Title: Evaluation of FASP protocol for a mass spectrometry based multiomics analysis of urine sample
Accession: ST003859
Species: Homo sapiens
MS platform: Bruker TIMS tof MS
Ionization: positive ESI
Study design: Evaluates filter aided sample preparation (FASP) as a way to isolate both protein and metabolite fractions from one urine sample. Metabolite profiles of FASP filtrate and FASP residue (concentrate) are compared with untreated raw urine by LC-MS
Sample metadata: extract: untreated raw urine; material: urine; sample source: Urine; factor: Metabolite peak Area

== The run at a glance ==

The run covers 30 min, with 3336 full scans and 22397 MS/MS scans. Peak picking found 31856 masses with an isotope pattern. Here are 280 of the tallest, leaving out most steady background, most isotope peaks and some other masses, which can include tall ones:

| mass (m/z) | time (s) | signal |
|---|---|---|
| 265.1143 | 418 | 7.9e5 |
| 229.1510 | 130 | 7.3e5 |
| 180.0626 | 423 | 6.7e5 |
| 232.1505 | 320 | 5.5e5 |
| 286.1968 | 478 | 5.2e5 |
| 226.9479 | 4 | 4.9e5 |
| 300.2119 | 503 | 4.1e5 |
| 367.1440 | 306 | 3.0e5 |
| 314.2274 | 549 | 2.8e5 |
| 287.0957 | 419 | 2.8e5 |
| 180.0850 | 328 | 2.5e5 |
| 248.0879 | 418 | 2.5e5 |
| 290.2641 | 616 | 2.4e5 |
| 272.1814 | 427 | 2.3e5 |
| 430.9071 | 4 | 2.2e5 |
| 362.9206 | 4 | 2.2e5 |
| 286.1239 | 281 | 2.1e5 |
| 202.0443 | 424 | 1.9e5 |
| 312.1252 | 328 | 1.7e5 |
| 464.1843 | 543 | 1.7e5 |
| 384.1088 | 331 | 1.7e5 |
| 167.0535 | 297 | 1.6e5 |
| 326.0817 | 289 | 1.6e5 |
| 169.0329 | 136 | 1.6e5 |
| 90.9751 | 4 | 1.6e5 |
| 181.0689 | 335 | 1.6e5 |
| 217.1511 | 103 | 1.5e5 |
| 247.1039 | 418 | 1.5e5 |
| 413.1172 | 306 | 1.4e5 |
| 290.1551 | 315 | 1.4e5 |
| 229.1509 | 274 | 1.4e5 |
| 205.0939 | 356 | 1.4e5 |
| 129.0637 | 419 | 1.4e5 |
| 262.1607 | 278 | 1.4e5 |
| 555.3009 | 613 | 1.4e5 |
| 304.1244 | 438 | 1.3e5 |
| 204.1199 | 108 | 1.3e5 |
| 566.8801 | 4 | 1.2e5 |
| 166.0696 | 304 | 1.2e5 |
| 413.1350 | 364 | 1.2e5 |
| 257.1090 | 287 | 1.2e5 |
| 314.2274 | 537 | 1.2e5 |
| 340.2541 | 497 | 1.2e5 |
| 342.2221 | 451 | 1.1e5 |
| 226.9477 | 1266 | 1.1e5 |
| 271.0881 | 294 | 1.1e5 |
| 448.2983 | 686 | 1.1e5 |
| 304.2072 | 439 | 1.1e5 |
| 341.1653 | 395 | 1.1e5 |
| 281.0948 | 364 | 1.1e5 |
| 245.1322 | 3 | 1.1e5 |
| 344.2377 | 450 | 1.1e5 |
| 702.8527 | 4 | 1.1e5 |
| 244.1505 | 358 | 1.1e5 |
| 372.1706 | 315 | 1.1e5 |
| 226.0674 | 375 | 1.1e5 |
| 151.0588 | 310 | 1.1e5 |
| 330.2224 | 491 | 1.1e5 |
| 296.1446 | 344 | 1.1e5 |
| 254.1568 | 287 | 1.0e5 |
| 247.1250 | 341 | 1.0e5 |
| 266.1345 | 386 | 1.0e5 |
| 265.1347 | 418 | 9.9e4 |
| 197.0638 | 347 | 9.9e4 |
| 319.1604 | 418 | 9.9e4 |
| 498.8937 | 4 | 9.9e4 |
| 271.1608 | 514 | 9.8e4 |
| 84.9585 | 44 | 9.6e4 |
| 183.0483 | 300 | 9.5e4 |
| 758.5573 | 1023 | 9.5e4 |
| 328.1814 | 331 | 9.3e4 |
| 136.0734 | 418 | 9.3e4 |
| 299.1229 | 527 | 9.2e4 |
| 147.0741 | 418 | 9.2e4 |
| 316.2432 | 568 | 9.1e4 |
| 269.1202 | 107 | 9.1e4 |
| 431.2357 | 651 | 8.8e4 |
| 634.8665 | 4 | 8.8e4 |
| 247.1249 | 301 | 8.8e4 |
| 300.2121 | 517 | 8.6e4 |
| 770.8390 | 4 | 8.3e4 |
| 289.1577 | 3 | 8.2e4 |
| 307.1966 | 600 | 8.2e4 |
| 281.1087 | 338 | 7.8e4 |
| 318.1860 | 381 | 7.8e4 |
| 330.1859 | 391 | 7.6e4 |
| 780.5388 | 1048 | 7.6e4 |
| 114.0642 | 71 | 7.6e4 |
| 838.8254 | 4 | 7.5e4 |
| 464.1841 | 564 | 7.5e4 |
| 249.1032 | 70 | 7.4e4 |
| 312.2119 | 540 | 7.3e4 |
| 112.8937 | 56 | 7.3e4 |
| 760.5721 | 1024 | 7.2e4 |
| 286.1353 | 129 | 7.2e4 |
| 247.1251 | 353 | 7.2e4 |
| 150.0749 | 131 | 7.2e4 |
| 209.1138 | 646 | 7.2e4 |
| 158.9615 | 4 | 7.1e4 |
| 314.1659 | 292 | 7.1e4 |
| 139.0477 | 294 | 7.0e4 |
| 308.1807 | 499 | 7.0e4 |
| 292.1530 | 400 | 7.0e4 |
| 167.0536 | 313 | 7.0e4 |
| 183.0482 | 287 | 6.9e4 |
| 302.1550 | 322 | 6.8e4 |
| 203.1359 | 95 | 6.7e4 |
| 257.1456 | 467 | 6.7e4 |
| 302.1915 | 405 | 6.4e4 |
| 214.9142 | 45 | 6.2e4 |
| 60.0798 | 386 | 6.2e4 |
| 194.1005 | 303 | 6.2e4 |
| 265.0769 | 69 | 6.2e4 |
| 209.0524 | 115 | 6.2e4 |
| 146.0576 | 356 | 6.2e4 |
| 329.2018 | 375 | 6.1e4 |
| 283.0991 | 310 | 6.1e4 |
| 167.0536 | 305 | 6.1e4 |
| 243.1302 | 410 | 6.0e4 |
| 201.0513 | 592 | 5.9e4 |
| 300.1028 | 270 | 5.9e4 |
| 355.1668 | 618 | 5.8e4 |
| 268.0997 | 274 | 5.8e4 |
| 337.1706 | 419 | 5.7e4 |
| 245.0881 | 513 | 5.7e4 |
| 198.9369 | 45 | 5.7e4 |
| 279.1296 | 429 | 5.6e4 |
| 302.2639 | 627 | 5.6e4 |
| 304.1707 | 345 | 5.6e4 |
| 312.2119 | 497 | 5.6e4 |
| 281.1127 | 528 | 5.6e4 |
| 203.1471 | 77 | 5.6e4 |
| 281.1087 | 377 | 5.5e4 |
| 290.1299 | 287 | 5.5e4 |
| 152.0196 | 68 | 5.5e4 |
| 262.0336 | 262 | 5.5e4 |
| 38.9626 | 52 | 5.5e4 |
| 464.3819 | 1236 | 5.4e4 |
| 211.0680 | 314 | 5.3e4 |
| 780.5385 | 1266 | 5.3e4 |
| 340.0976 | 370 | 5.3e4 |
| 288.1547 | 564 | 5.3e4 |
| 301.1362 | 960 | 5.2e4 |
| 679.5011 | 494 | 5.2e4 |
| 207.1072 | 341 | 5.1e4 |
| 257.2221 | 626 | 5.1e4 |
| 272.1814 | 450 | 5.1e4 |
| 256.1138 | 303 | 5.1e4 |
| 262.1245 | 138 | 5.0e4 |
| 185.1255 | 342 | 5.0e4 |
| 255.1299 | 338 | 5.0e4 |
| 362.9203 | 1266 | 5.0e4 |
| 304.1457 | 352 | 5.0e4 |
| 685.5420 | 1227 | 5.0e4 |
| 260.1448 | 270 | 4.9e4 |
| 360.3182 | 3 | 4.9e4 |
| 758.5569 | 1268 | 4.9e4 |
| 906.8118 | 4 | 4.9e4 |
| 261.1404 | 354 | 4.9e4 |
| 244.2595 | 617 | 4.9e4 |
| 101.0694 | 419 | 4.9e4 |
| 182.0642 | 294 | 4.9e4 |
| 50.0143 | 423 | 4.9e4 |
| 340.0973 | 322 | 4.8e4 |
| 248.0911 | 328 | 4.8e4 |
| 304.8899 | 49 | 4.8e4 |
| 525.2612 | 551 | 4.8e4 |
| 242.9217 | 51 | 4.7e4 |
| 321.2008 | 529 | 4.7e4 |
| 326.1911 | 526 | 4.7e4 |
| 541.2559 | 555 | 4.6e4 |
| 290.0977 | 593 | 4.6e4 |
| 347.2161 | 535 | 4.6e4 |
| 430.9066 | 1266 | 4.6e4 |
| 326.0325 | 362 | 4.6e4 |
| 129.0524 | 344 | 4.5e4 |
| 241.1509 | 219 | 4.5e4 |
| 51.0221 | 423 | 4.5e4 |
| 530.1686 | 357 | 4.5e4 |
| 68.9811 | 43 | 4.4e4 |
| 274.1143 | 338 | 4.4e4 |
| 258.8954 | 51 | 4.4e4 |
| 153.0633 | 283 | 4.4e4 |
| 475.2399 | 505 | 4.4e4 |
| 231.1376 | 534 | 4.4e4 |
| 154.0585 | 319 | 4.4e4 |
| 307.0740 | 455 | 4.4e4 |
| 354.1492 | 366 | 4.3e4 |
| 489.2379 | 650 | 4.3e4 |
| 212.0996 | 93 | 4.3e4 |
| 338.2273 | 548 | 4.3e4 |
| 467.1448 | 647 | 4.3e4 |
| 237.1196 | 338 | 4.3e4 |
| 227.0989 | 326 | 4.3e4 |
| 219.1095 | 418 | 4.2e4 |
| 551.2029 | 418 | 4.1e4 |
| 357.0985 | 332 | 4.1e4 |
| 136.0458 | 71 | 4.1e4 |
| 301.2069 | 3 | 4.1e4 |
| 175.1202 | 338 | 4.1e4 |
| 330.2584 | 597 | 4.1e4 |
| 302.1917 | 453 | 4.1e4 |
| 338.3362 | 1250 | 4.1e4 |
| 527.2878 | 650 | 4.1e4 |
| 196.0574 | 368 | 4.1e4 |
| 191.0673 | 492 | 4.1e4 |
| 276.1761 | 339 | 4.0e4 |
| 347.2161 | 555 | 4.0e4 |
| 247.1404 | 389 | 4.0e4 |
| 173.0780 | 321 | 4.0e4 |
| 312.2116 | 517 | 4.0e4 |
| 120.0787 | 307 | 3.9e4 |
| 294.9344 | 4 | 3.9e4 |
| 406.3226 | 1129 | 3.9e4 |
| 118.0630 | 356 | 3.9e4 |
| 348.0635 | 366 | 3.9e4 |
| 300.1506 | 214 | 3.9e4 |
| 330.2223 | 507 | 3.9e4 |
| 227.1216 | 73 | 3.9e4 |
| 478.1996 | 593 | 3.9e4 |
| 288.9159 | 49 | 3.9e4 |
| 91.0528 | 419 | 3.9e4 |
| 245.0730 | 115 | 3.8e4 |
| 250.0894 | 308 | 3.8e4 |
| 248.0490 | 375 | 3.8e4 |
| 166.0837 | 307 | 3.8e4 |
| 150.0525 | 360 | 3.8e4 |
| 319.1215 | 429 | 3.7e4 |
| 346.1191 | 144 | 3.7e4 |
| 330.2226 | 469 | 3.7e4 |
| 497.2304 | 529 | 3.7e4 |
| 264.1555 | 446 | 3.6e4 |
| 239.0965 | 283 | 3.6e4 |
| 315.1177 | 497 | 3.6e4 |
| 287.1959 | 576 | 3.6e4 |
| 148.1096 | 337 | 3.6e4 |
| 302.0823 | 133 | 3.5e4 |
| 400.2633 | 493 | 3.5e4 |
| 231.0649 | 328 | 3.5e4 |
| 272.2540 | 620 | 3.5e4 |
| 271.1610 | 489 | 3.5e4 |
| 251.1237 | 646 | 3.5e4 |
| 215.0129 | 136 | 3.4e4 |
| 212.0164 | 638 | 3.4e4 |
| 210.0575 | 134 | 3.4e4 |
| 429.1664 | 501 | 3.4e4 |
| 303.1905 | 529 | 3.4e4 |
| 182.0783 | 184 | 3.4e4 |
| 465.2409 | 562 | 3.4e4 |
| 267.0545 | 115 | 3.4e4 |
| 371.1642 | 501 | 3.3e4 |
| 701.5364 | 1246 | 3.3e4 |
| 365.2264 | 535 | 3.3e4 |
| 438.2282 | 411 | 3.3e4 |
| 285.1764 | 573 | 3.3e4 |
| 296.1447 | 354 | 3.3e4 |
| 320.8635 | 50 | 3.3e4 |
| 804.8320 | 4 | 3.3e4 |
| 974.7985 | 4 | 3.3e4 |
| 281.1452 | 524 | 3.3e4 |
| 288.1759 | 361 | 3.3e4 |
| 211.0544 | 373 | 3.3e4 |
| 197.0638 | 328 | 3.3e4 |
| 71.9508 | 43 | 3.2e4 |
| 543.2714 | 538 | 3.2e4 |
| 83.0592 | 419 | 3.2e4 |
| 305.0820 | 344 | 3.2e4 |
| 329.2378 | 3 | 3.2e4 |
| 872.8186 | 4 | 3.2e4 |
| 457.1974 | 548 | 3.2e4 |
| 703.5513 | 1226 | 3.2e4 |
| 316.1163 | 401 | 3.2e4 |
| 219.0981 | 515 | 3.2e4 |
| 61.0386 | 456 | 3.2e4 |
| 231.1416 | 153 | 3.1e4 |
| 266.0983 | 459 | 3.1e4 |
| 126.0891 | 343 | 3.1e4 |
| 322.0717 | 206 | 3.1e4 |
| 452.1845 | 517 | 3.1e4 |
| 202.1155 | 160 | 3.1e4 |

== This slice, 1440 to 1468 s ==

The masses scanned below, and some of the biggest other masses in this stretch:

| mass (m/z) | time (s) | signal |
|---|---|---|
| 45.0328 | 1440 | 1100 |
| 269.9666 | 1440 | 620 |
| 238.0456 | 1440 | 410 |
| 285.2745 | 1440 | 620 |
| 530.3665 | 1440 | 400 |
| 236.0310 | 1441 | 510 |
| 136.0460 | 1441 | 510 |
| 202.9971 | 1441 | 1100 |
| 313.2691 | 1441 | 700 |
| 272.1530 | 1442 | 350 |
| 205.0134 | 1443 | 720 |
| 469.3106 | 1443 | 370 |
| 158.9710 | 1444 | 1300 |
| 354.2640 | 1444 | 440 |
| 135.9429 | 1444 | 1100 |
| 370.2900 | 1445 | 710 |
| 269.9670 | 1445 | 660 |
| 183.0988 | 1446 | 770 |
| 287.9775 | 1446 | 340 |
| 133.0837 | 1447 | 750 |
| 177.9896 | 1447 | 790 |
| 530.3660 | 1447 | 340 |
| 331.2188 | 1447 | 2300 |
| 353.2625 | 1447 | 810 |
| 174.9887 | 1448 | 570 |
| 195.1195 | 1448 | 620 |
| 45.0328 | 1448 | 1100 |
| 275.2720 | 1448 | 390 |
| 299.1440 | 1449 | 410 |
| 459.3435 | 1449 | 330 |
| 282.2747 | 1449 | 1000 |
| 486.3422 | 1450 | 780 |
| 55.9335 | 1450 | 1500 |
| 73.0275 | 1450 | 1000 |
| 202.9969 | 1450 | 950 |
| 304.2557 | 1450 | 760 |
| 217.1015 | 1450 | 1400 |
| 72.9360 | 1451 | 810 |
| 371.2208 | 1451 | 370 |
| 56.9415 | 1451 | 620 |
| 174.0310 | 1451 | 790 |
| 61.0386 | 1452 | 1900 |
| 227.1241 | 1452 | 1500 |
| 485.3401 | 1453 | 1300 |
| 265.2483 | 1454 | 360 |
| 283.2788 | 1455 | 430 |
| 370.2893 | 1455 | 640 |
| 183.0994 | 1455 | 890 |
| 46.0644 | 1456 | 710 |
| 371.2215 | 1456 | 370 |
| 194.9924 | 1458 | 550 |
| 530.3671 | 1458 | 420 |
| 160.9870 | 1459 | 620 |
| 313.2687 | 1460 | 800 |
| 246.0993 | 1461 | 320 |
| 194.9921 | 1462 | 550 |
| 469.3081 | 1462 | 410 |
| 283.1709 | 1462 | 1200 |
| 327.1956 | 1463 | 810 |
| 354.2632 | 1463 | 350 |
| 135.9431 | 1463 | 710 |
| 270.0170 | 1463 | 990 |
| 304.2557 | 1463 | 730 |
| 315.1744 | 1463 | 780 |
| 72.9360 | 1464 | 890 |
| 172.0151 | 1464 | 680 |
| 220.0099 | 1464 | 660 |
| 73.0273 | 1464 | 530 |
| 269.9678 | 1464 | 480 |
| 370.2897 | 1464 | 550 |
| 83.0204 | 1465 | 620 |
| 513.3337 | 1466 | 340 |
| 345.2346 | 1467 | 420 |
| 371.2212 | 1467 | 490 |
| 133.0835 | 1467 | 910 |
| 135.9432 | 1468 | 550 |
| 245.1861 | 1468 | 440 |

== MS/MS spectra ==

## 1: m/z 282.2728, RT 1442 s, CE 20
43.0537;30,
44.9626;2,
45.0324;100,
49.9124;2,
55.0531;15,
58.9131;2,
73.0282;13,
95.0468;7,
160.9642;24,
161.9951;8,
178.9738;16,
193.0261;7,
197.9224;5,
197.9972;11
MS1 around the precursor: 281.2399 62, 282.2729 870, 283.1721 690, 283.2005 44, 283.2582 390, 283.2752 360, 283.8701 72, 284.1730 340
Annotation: Small ions: 73.0282 C3H5O2+, 55.0531 C4H7+, 45.0324 C2H5O+, 43.0537 C3H7+.

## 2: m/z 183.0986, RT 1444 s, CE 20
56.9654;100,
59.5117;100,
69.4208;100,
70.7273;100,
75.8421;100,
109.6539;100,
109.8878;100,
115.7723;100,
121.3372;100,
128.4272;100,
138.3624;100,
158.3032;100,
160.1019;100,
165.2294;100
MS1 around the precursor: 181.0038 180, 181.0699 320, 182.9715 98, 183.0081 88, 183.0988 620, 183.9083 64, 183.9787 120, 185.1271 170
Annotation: The ion is C10H15O3+. A better scan would help confirm this. Much of the strong signal is not assigned to this ion.

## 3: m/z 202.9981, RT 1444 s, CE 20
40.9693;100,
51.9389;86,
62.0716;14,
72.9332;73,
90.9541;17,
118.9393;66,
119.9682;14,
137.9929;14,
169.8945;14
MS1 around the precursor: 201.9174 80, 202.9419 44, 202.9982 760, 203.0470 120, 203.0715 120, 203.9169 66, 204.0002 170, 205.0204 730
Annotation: Reads as inorganic or metal-containing ion. Confidence 0.65.

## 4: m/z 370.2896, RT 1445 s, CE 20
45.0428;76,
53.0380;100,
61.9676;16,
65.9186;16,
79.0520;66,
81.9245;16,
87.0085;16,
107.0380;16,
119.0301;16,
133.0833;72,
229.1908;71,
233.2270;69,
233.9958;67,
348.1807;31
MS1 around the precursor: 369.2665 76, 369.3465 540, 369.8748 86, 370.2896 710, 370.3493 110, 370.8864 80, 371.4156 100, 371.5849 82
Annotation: Ion formula probably C21H40NO4+. A better scan would help confirm this. Much of the strong signal is not assigned to this ion.

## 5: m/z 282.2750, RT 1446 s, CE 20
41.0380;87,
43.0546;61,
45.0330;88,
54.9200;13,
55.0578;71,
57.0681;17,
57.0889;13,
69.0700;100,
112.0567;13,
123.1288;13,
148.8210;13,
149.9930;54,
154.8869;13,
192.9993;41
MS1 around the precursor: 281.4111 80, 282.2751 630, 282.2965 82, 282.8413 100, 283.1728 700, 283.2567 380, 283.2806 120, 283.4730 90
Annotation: Ion formula probably C18H36NO+. A better scan would help confirm this. Much of the strong signal is not assigned to this ion.

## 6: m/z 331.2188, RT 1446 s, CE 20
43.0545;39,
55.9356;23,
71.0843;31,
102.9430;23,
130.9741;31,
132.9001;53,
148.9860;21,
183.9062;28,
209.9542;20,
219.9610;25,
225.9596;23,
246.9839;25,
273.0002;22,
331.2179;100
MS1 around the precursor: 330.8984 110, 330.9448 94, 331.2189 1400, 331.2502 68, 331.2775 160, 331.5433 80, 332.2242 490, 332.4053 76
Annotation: Small ions: 71.0843 C5H11+, 43.0545 C3H7+.

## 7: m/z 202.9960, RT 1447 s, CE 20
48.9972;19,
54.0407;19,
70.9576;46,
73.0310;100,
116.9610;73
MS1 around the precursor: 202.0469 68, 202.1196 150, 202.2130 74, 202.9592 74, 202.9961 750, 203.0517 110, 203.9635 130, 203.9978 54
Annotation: Reads as inorganic or metal-containing ion. A better scan would help confirm this. Confidence 0.78.

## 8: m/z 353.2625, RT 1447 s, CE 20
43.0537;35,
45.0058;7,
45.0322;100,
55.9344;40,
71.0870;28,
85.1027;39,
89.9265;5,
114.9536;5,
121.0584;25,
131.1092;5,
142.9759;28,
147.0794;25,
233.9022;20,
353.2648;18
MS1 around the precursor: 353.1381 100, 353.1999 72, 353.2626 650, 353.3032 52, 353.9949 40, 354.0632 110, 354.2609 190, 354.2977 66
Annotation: Ion formula probably C21H37O4+. This ion alone may not settle the call. Confidence 0.69.
Fragment ions:
  353.2648: C21H37O4+ precursor
  147.0794: C10H11O+
  71.0870: C5H11+
  45.0322: C2H5O+
  43.0537: C3H7+

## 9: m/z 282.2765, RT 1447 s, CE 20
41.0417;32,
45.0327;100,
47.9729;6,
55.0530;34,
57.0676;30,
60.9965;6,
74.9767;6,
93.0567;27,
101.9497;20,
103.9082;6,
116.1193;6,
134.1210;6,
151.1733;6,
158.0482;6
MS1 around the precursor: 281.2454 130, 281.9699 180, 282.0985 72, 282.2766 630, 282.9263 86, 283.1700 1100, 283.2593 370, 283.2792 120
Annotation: Ion formula probably C18H36NO+. A better scan would help confirm this. Confidence 0.83.
Fragment ions:
  55.0530: C4H7+
  45.0327: C2H5O+
Possible structures for C18H37NO2 [M+H-H2O]+ (probability):
  Palmitoylethanolamide, CCCCCCCCCCCCCCCC(=O)NCCO: 0.20
  none of these: 0.80

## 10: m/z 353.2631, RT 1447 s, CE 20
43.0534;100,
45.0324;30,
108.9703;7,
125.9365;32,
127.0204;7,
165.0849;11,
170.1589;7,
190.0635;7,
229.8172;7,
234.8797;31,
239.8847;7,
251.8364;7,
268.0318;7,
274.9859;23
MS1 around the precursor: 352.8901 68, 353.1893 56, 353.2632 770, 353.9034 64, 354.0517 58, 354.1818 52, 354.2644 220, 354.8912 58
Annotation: Small ions: 45.0324 C2H5O+, 43.0534 C3H7+.

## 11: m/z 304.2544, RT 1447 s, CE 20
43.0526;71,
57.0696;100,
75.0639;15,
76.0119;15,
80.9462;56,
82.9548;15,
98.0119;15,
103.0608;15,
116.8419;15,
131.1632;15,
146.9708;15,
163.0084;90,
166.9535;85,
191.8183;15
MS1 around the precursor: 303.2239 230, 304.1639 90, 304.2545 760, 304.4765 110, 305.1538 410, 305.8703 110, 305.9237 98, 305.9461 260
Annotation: Small ions: 57.0696 C4H9+, 43.0526 C3H7+.

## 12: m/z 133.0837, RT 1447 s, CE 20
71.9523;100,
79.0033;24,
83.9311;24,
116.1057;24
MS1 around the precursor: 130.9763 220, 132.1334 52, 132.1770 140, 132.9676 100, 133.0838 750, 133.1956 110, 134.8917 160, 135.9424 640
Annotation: Ion formula probably C6H13O3+. A better scan would help confirm this. Much of the strong signal is not assigned to this ion.

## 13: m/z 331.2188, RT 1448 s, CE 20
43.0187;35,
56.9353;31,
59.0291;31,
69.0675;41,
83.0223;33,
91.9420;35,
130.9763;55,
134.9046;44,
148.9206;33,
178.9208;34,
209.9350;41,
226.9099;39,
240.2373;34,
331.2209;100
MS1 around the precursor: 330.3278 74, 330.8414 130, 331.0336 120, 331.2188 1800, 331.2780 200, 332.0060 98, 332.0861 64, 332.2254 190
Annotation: Small ions: 83.0223 C3H3N2O+, 43.0187 C2H3O+.

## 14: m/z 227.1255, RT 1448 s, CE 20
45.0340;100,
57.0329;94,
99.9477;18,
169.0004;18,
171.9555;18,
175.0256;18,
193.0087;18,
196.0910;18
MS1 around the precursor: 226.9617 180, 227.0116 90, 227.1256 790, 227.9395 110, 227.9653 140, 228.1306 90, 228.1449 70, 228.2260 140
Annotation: Formula candidates: C12H19O4+, score 0.30. Small ions: 57.0329 C3H5O+, 45.0340 C2H5O+.

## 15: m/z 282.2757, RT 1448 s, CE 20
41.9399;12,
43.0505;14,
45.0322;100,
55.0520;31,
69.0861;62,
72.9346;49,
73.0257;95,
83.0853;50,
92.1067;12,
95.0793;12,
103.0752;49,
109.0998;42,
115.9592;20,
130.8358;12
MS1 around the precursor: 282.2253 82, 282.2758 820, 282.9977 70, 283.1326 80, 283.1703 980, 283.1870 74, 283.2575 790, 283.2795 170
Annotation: Ion formula probably C18H36NO+. A better scan would help confirm this. Much of the strong signal is not assigned to this ion.

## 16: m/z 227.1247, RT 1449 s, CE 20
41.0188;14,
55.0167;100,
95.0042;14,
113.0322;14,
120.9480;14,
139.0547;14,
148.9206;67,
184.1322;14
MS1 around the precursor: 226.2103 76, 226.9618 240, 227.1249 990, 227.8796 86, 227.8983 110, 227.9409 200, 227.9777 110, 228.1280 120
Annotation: Small ions: 55.0167 C3H3O+.

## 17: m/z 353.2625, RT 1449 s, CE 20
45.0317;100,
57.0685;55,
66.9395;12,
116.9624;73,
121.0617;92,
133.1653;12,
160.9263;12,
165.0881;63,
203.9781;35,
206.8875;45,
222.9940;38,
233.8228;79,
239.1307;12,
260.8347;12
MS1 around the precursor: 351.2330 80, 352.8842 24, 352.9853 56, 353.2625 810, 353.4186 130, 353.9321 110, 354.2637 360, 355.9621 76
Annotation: Small ions: 57.0685 C4H9+, 45.0317 C2H5O+.

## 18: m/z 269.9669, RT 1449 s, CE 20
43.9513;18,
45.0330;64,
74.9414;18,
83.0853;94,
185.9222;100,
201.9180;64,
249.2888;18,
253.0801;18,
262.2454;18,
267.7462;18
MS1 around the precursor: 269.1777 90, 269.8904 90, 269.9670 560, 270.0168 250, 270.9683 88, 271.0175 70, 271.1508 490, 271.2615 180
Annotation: Small ions: 45.0330 C2H5O+.

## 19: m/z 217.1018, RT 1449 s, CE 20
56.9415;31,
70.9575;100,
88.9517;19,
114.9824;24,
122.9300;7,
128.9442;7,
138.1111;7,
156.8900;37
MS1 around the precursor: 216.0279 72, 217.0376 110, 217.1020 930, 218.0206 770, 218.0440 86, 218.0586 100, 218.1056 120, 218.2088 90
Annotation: Reads as inorganic or metal-containing ion. A better scan would help confirm this. Confidence 0.78.

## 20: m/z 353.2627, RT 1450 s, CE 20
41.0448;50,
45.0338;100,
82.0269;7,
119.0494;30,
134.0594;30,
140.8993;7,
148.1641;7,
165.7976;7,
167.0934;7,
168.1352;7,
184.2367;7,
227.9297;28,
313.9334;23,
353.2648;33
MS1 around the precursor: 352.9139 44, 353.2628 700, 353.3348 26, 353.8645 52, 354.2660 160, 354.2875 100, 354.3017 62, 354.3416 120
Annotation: Ion formula probably C21H37O4+. This ion alone may not settle the call.

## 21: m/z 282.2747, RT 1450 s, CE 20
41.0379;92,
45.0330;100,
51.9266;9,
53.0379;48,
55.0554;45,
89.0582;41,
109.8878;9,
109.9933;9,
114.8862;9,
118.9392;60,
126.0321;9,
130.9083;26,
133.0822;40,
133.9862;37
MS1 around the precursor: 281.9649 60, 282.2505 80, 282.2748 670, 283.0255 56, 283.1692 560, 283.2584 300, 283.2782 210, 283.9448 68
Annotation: Ion formula probably C18H36NO+. A better scan would help confirm this. Confidence 0.83.
Fragment ions:
  55.0554: C4H7+
  53.0379: C4H5+
  45.0330: C2H5O+
  41.0379: C3H5+
Possible structures for C18H37NO2 [M+H-H2O]+ (probability):
  Palmitoylethanolamide, CCCCCCCCCCCCCCCC(=O)NCCO: 0.20
  none of these: 0.80

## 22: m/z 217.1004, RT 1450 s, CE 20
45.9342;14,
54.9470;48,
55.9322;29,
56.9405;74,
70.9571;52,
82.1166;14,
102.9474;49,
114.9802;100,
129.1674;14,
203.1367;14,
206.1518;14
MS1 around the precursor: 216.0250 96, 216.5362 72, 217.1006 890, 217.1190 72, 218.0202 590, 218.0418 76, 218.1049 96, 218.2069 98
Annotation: Reads as inorganic or metal-containing ion. Confidence 0.80.

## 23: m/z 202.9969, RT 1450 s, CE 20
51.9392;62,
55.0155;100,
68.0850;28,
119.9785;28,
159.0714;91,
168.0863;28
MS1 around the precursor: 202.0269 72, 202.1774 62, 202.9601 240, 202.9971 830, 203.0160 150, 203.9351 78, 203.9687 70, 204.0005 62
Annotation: Reads as inorganic or metal-containing ion. A better scan would help confirm this. Confidence 0.78.

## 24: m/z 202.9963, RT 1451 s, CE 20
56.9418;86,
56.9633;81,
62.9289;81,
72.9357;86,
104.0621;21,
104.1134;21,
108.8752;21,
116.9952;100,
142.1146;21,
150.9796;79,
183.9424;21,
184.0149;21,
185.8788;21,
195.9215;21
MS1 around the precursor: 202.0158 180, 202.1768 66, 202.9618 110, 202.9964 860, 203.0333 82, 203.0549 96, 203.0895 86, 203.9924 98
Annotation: Reads as inorganic or metal-containing ion. Confidence 0.65.

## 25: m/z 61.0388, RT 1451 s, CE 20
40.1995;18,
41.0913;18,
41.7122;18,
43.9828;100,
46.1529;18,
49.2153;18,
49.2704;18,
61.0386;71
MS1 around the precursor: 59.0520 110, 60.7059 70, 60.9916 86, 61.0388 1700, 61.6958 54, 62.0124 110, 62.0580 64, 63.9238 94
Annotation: Ion formula probably CH5N2O+. A better scan would help confirm this. Much of the strong signal is not assigned to this ion.

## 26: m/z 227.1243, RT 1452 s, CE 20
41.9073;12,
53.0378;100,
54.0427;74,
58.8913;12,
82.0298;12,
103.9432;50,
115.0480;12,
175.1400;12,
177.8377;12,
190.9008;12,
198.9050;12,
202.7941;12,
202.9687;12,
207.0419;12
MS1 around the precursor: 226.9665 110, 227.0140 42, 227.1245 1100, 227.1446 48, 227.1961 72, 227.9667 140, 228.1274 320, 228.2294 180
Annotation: Small ions: 82.0298 C4H4NO+.

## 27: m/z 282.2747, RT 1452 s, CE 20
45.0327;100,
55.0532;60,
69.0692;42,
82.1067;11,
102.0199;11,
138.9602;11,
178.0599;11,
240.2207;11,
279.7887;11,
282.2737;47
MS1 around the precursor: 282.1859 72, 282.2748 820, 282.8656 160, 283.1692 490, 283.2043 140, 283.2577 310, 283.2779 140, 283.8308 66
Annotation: Ion formula probably C18H36NO+. A better scan would help confirm this. Confidence 0.86.
Fragment ions:
  69.0692: C5H9+
  55.0532: C4H7+
  45.0327: C2H5O+

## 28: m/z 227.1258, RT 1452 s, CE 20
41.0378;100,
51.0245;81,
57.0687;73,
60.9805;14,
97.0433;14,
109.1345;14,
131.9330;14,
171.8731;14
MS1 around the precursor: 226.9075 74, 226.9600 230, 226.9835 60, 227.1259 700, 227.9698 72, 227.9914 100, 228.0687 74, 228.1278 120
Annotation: Formula candidates: C12H19O4+, score 0.57. Top candidate: [M+H]+ of C12H18O4. If C12H19O4+: fragments: 57.0687 C4H9+, 51.0245 C4H3+, 41.0378 C3H5+.

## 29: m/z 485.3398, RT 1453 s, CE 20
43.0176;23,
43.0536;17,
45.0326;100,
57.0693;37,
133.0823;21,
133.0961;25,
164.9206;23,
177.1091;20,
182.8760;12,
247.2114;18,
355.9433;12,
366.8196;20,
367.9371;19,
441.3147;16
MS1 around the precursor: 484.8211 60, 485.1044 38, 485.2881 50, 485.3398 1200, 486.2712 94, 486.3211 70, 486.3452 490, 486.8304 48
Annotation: Small ions: 57.0693 C4H9+, 45.0326 C2H5O+, 43.0536 C3H7+, 43.0176 C2H3O+.

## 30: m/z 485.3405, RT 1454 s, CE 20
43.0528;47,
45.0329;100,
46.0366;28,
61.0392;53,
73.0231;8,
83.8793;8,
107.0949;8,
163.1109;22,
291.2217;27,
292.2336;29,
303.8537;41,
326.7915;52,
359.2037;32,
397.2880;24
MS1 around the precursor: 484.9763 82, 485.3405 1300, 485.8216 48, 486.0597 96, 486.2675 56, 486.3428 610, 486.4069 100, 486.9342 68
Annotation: Small ions: 45.0329 C2H5O+, 43.0528 C3H7+.

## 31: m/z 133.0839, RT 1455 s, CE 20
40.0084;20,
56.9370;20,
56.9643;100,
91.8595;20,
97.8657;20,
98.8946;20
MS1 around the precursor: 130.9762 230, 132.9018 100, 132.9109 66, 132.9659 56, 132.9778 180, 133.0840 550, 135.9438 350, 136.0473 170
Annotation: Ion formula probably C6H13O3+. A better scan would help confirm this. Much of the strong signal is not assigned to this ion.

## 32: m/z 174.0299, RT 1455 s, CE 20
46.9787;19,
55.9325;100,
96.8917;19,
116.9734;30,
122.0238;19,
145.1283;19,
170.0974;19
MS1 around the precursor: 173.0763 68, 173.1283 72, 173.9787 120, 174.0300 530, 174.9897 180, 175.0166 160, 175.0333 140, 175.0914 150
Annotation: Reads as inorganic or metal-containing ion. Confidence 0.65.

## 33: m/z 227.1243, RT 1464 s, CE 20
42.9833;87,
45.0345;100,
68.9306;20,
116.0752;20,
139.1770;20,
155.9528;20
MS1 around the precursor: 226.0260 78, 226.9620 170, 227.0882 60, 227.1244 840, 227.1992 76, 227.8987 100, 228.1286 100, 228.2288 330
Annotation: Ion formula probably C12H19O4+. A better scan would help confirm this. Much of the strong signal is not assigned to this ion.

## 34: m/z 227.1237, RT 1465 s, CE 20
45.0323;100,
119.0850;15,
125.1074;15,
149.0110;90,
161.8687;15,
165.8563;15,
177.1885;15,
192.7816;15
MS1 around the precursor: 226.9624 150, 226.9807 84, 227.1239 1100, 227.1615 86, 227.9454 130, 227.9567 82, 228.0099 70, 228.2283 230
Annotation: Ion formula probably C12H19O4+. A better scan would help confirm this. Much of the strong signal is not assigned to this ion.

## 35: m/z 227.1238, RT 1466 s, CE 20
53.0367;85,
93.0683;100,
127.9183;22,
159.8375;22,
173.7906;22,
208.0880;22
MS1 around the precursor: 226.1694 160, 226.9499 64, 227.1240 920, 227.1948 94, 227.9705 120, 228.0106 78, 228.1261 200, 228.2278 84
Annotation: Ion formula probably C12H19O4+. A better scan would help confirm this. Confidence 0.88.
Fragment ions:
  93.0683: C7H9+
  53.0367: C4H5+

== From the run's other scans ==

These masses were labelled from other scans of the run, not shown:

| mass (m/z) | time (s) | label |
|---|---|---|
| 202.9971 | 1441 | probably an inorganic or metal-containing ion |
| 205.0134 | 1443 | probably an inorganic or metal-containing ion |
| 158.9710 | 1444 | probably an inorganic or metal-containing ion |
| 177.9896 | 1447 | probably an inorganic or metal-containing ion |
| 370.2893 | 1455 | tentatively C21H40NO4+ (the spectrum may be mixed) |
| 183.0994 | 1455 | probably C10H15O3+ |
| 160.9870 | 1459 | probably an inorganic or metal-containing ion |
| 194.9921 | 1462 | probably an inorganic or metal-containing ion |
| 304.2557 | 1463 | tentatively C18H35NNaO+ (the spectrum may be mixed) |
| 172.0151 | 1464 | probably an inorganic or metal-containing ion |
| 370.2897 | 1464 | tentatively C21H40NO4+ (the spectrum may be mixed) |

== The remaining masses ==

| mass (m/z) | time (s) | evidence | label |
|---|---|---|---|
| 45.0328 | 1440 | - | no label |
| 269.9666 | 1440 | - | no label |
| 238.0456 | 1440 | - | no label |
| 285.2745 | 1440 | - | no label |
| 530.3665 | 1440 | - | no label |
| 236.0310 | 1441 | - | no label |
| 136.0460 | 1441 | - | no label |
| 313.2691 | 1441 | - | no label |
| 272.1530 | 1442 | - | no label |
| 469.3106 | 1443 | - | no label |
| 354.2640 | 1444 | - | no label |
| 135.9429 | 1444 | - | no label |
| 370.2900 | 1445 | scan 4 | tentatively C21H40NO4+ (the spectrum may be mixed) |
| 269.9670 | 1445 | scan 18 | no label |
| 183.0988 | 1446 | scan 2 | probably C10H15O3+ (the spectrum may be mixed) |
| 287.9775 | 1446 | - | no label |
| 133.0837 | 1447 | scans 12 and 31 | tentatively C6H13O3+ (the spectrum may be mixed) |
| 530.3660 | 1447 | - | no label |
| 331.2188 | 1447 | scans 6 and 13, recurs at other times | no label (perhaps background, or a peak's tail) |
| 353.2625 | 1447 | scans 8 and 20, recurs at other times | tentatively C21H37O4+ (perhaps background, or a peak's tail) |
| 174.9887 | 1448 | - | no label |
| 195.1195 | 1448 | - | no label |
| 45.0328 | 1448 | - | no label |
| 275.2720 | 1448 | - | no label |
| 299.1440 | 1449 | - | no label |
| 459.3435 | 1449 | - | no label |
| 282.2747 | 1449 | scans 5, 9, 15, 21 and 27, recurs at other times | tentatively C18H36NO+ (the spectrum may be mixed) (perhaps background, or a peak's tail) |
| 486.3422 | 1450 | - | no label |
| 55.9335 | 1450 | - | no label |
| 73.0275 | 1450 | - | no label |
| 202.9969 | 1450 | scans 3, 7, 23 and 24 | probably an inorganic or metal-containing ion |
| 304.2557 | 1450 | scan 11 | no label |
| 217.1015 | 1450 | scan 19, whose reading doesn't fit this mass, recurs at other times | no label (perhaps background, or a peak's tail) |
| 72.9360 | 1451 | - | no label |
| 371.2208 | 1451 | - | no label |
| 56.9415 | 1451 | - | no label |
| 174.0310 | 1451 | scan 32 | probably an inorganic or metal-containing ion |
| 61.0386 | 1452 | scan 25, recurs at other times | tentatively CH5N2O+ (the spectrum may be mixed) (perhaps background, or a peak's tail) |
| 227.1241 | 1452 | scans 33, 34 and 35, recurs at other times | tentatively C12H19O4+ (the spectrum may be mixed) (perhaps background, or a peak's tail) |
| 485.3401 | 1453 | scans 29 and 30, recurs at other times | no label (perhaps background, or a peak's tail) |
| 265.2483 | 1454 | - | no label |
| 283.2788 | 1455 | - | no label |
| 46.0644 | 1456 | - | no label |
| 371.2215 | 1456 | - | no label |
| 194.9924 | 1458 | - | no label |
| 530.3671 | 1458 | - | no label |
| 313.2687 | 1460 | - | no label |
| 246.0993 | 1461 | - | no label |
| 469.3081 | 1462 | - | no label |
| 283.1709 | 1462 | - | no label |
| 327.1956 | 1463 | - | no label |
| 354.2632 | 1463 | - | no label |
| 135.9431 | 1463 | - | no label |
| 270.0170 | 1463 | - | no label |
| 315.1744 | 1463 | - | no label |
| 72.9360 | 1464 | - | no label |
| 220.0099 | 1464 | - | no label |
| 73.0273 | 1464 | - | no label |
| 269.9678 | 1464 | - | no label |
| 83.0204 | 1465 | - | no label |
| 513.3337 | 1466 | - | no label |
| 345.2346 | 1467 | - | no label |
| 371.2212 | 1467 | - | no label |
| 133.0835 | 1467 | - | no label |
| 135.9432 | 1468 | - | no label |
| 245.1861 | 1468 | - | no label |